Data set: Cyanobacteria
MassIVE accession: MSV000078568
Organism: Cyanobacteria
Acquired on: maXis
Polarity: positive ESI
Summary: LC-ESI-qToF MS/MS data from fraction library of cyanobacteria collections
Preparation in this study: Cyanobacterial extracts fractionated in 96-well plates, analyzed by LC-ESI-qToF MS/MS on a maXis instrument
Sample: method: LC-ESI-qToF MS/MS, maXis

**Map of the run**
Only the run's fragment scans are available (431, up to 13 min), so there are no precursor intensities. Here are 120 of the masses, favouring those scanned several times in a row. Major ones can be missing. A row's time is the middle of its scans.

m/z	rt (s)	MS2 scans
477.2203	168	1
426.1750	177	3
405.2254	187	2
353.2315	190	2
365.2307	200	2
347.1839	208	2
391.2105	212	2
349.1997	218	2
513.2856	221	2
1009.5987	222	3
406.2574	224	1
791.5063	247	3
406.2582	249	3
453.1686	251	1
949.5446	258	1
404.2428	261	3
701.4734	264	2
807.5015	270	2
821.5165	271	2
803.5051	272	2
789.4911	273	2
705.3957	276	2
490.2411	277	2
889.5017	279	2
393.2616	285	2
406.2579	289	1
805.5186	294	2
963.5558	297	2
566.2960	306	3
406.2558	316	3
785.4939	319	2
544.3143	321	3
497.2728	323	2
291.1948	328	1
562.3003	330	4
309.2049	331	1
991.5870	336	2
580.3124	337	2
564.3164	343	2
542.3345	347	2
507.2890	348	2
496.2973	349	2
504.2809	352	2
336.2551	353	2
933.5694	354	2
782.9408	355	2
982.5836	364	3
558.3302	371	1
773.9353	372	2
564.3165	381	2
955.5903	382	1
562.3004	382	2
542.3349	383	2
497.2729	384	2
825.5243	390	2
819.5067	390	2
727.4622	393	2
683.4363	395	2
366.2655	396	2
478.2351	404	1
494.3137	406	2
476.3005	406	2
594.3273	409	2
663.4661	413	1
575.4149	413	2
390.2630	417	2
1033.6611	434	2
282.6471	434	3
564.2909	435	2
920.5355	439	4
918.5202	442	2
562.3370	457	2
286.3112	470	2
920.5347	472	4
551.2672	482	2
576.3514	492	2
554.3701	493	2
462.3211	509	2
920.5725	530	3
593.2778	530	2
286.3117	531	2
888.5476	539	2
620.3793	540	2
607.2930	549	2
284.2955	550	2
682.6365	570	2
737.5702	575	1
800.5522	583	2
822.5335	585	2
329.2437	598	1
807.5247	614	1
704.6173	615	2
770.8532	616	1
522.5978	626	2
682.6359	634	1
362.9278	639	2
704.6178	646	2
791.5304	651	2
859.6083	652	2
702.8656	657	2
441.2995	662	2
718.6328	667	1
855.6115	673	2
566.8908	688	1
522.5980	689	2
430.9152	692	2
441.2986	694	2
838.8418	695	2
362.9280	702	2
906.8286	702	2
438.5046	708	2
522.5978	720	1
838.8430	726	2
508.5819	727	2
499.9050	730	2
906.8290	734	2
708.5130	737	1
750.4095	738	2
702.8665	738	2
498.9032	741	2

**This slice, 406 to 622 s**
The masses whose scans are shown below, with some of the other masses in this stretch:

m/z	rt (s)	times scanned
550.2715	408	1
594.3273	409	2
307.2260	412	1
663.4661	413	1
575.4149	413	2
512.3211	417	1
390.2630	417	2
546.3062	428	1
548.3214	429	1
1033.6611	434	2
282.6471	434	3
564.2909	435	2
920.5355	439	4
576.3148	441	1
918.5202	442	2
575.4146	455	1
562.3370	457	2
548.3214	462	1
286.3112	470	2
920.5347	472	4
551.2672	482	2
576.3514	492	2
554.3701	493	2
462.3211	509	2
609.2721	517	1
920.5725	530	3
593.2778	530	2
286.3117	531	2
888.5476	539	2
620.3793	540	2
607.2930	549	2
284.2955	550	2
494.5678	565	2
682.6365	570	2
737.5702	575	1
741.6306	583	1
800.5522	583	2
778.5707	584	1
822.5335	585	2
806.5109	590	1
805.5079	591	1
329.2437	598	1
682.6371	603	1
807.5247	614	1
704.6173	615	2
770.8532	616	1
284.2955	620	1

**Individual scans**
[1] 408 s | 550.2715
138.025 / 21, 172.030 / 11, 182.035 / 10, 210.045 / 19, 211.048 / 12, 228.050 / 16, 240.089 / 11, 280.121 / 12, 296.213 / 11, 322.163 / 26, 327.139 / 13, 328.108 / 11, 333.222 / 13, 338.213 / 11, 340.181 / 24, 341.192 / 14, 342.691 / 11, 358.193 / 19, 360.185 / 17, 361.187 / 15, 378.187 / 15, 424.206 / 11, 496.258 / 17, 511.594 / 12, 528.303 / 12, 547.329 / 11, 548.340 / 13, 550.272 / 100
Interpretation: Ion formula probably C34H36N3O4+. Another ion of the same compound would help confirm this. (p = 0.66).
Peaks:
211.048: C12H7N2O2+
296.213: C19H26N3+
322.163: C24H20N+
327.139: C23H19O2+
333.222: C24H29O+
338.213: C22H28NO2+
340.181: C23H22N3+
341.192: C25H25O+
358.193: C23H24N3O+
361.187: C23H25N2O2+
378.187: C27H24NO+
496.258: C31H34N3O3+ (C3H2O lost)
550.272: C34H36N3O4+ precursor

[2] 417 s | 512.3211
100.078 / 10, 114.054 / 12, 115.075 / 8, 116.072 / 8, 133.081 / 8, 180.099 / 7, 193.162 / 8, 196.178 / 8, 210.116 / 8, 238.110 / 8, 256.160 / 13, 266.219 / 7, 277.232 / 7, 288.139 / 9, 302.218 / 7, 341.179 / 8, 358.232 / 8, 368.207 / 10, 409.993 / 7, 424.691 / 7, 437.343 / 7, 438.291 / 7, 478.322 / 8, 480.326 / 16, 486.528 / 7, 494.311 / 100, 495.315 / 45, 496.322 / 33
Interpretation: Ion formula probably C27H46NO8+. (p = 0.58).
Peaks:
114.054: C5H8NO2+
115.075: C6H11O2+
116.072: C5H10NO2+
238.110: C12H16NO4+
368.207: C19H30NO6+
494.311: C27H44NO7+ (H2O lost)

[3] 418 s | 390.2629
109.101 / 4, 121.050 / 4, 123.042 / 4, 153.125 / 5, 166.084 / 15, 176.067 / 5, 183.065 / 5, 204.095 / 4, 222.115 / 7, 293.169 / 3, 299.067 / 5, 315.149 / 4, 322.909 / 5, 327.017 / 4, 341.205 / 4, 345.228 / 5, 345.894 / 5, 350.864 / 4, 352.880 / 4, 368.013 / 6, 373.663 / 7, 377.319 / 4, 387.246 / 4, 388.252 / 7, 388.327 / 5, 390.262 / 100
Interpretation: Ion formula probably C21H37NNaO4+.

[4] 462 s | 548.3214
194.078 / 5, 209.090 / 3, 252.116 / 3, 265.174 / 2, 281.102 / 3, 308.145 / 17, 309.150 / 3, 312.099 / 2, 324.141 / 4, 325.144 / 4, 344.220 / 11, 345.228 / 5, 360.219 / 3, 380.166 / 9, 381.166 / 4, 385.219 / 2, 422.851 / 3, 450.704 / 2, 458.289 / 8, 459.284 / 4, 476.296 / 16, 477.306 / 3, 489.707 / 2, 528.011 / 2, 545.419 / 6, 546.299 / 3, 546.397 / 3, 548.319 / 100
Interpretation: Ion formula probably C28H47NNaO8+. (p = 0.65).
Peaks:
194.078: C8H13NNaO3+
308.145: C14H23NNaO5+
360.219: C21H30NO4+
548.319: C28H47NNaO8+ precursor
Structure candidates for C28H47NO8 [M+Na]+, most likely first:
0.38 Tumonoic Acid B, CCCCCCCC=C(C)C(O)C(C)C(=O)N1CCCC1C(=O)OC(C(=O)OC(C)C(=O)O)C(C)CC
0.62 not listed

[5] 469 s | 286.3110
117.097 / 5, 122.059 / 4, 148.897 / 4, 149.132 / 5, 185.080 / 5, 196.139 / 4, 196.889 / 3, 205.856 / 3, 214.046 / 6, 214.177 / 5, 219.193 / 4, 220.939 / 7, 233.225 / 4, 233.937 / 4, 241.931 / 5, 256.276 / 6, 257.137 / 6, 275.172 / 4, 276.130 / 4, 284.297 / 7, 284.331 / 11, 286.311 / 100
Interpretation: Composition C18H40NO+; not identified further. This scan alone may not settle the call.

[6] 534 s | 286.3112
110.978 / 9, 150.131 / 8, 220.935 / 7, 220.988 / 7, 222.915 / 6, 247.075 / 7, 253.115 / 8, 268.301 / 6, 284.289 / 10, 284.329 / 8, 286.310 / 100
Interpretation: Composition C18H40NO+; not identified further. This scan alone may not settle the call.

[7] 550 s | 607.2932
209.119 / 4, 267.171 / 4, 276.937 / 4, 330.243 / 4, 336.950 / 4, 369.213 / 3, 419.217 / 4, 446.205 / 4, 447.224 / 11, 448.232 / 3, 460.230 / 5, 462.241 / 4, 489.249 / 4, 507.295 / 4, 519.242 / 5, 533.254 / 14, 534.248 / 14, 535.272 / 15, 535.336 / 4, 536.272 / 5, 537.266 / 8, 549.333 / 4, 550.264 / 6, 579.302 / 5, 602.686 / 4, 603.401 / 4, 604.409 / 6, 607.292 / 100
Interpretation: Ion formula probably C36H39N4O5+. Another ion of the same compound would help confirm this. (p = 0.54).
Peaks:
209.119: C12H17O3+
446.205: C26H28N3O4+
447.224: C27H31N2O4+
448.232: C31H30NO2+
460.230: C32H30NO2+
519.242: C32H31N4O3+ (C4H8O2 lost)
533.254: C33H33N4O3+ (C3H6O2 lost)
535.272: C33H35N4O3+ (C3H4O2 lost)
579.302: C35H39N4O4+ (CO lost)
607.292: C36H39N4O5+ precursor

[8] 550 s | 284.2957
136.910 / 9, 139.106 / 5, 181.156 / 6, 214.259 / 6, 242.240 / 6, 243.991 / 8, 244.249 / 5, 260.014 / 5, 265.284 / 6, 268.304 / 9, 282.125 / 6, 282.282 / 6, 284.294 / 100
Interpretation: Ion formula probably C18H38NO+. This scan alone may not settle the call.

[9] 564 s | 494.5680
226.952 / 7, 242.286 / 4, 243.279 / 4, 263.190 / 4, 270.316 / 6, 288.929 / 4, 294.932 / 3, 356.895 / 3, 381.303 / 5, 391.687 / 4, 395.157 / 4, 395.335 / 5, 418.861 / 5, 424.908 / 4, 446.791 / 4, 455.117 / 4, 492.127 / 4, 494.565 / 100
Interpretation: Ion formula probably C34H72N+. This scan alone may not settle the call.

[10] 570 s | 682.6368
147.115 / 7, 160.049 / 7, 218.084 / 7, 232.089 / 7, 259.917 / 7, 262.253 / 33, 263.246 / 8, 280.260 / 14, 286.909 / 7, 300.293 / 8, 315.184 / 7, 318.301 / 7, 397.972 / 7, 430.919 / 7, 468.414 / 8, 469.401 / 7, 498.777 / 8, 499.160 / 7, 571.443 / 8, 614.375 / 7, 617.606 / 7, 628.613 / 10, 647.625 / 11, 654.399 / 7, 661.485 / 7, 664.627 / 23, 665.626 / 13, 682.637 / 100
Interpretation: Ion formula probably C42H84NO5+.

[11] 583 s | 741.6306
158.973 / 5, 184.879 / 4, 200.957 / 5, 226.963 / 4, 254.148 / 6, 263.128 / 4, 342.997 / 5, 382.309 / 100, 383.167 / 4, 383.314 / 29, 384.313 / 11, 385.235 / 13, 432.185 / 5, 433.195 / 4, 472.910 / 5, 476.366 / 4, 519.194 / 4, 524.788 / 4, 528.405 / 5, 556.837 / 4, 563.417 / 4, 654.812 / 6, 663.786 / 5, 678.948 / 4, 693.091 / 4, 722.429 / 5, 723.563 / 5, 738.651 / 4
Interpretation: Ion formula probably C48H82N2NaO2+. Another ion of the same compound would help confirm this. (p = 0.65).
Peaks:
254.148: C15H21NNaO+

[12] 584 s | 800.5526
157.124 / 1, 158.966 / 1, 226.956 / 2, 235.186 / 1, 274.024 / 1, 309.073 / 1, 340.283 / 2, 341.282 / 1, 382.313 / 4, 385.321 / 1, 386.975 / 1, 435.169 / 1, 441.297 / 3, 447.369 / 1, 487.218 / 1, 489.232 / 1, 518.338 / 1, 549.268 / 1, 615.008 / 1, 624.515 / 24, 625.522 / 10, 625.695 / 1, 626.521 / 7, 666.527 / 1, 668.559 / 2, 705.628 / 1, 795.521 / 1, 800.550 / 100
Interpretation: Ion formula probably C43H78NO12+. Another ion of the same compound would help confirm this. (p = 0.71).
Peaks:
157.124: C9H17O2+
340.283: C20H38NO3+
341.282: C24H37O+
382.313: C26H40NO+
447.369: C25H51O6+
487.218: C23H35O11+
489.232: C23H37O11+
518.338: C26H48NO9+
624.515: C37H70NO6+
625.522: C41H69O4+
626.521: C40H68NO4+
666.527: C39H72NO7+
800.550: C43H78NO12+ precursor

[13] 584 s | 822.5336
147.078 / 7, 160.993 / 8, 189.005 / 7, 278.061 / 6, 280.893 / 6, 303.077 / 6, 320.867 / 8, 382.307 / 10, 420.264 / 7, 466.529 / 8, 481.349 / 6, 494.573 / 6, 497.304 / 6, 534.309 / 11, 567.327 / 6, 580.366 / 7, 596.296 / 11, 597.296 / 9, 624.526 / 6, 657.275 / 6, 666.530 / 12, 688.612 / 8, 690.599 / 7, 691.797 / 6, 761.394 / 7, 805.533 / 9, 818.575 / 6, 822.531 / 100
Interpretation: Ion formula probably C43H77NNaO12+. Another ion of the same compound would help confirm this. (p = 0.67).
Peaks:
147.078: C8H12NaO+
466.529: C32H68N+
497.304: C25H46NaO8+
534.309: C27H45NNaO8+
822.531: C43H77NNaO12+ precursor

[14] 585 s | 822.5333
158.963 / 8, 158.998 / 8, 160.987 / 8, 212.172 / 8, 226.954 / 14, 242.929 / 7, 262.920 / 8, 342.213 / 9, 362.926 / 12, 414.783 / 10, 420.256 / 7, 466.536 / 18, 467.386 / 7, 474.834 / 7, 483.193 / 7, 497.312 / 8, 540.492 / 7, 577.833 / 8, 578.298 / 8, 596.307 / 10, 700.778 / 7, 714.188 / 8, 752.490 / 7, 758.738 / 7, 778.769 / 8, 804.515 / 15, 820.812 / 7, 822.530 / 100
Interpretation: Ion formula probably C43H77NNaO12+. Another ion of the same compound would help confirm this.

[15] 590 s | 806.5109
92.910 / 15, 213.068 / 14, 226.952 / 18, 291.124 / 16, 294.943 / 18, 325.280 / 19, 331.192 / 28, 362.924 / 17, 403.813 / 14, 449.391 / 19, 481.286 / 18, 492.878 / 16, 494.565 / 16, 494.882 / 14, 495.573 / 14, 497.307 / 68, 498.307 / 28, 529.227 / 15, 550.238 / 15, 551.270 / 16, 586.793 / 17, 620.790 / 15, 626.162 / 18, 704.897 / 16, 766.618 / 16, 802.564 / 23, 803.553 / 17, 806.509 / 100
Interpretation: Ion formula probably C43H74NaO12+. The selected precursor is its M+1 isotope peak.

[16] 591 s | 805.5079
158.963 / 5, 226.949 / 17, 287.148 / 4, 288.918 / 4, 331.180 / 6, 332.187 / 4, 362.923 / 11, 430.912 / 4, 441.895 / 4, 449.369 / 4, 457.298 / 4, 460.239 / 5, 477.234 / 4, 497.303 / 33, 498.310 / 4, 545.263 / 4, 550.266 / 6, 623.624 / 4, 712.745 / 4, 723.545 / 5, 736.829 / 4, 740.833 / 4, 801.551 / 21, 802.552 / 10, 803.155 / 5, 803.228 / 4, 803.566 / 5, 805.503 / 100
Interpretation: Ion formula probably C43H74NaO12+. This scan alone may not settle the call.

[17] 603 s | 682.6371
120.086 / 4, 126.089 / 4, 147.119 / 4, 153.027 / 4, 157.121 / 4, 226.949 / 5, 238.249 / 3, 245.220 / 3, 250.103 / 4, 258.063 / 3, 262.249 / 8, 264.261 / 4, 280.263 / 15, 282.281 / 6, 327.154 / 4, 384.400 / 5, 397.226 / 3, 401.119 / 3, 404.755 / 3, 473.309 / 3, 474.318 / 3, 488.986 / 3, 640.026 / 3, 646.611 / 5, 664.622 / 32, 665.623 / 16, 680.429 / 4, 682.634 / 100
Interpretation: Tentatively the lipid Cer 42:1;O4 (C42H83NO5, [M+H]+).

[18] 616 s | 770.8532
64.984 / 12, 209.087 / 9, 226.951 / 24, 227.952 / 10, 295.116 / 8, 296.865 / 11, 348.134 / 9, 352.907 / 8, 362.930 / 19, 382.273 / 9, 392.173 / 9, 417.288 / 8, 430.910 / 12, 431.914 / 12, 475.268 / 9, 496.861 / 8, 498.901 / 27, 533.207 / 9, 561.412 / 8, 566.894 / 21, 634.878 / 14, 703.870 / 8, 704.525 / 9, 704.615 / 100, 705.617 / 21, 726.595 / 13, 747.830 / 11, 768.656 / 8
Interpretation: Likely salt cluster ion. This scan alone may not settle the call. (p = 0.88)

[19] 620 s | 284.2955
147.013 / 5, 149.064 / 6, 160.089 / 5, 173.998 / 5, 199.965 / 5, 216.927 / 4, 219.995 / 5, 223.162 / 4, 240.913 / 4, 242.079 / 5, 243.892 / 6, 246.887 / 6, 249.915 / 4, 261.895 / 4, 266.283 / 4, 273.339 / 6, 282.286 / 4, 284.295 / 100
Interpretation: Ion formula probably C18H38NO+.

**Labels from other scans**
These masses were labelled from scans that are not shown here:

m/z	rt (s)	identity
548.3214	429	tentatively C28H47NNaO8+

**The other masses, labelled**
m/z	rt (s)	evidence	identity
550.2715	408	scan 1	tentatively C34H36N3O4+
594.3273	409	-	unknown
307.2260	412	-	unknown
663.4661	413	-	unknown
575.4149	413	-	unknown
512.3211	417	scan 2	tentatively C27H46NO8+
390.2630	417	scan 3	tentatively C21H37NNaO4+
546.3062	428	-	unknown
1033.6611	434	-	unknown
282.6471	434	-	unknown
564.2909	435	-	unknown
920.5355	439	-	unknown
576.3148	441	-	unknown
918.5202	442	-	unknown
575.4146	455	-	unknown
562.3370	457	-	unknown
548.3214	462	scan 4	tentatively C28H47NNaO8+
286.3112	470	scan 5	probably C18H40NO+
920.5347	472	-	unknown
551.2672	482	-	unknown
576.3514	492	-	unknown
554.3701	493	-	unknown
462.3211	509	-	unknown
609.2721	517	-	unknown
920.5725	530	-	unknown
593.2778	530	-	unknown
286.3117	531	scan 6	probably C18H40NO+
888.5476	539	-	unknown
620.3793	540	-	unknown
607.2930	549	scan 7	tentatively C36H39N4O5+
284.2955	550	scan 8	tentatively C18H38NO+
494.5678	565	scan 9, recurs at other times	tentatively C34H72N+ (perhaps background, or a peak's tail)
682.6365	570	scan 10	tentatively C42H84NO5+
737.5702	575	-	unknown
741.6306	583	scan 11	tentatively C48H82N2NaO2+
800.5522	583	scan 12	tentatively C43H78NO12+
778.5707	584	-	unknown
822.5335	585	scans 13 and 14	tentatively C43H77NNaO12+
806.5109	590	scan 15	perhaps an isotope peak of C43H74NaO12+
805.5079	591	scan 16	tentatively C43H74NaO12+
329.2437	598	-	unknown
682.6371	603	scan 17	tentatively Cer 42:1;O4, C42H83NO5 [M+H]+
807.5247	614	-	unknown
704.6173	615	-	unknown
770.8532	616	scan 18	probably a salt cluster ion
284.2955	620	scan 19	tentatively C18H38NO+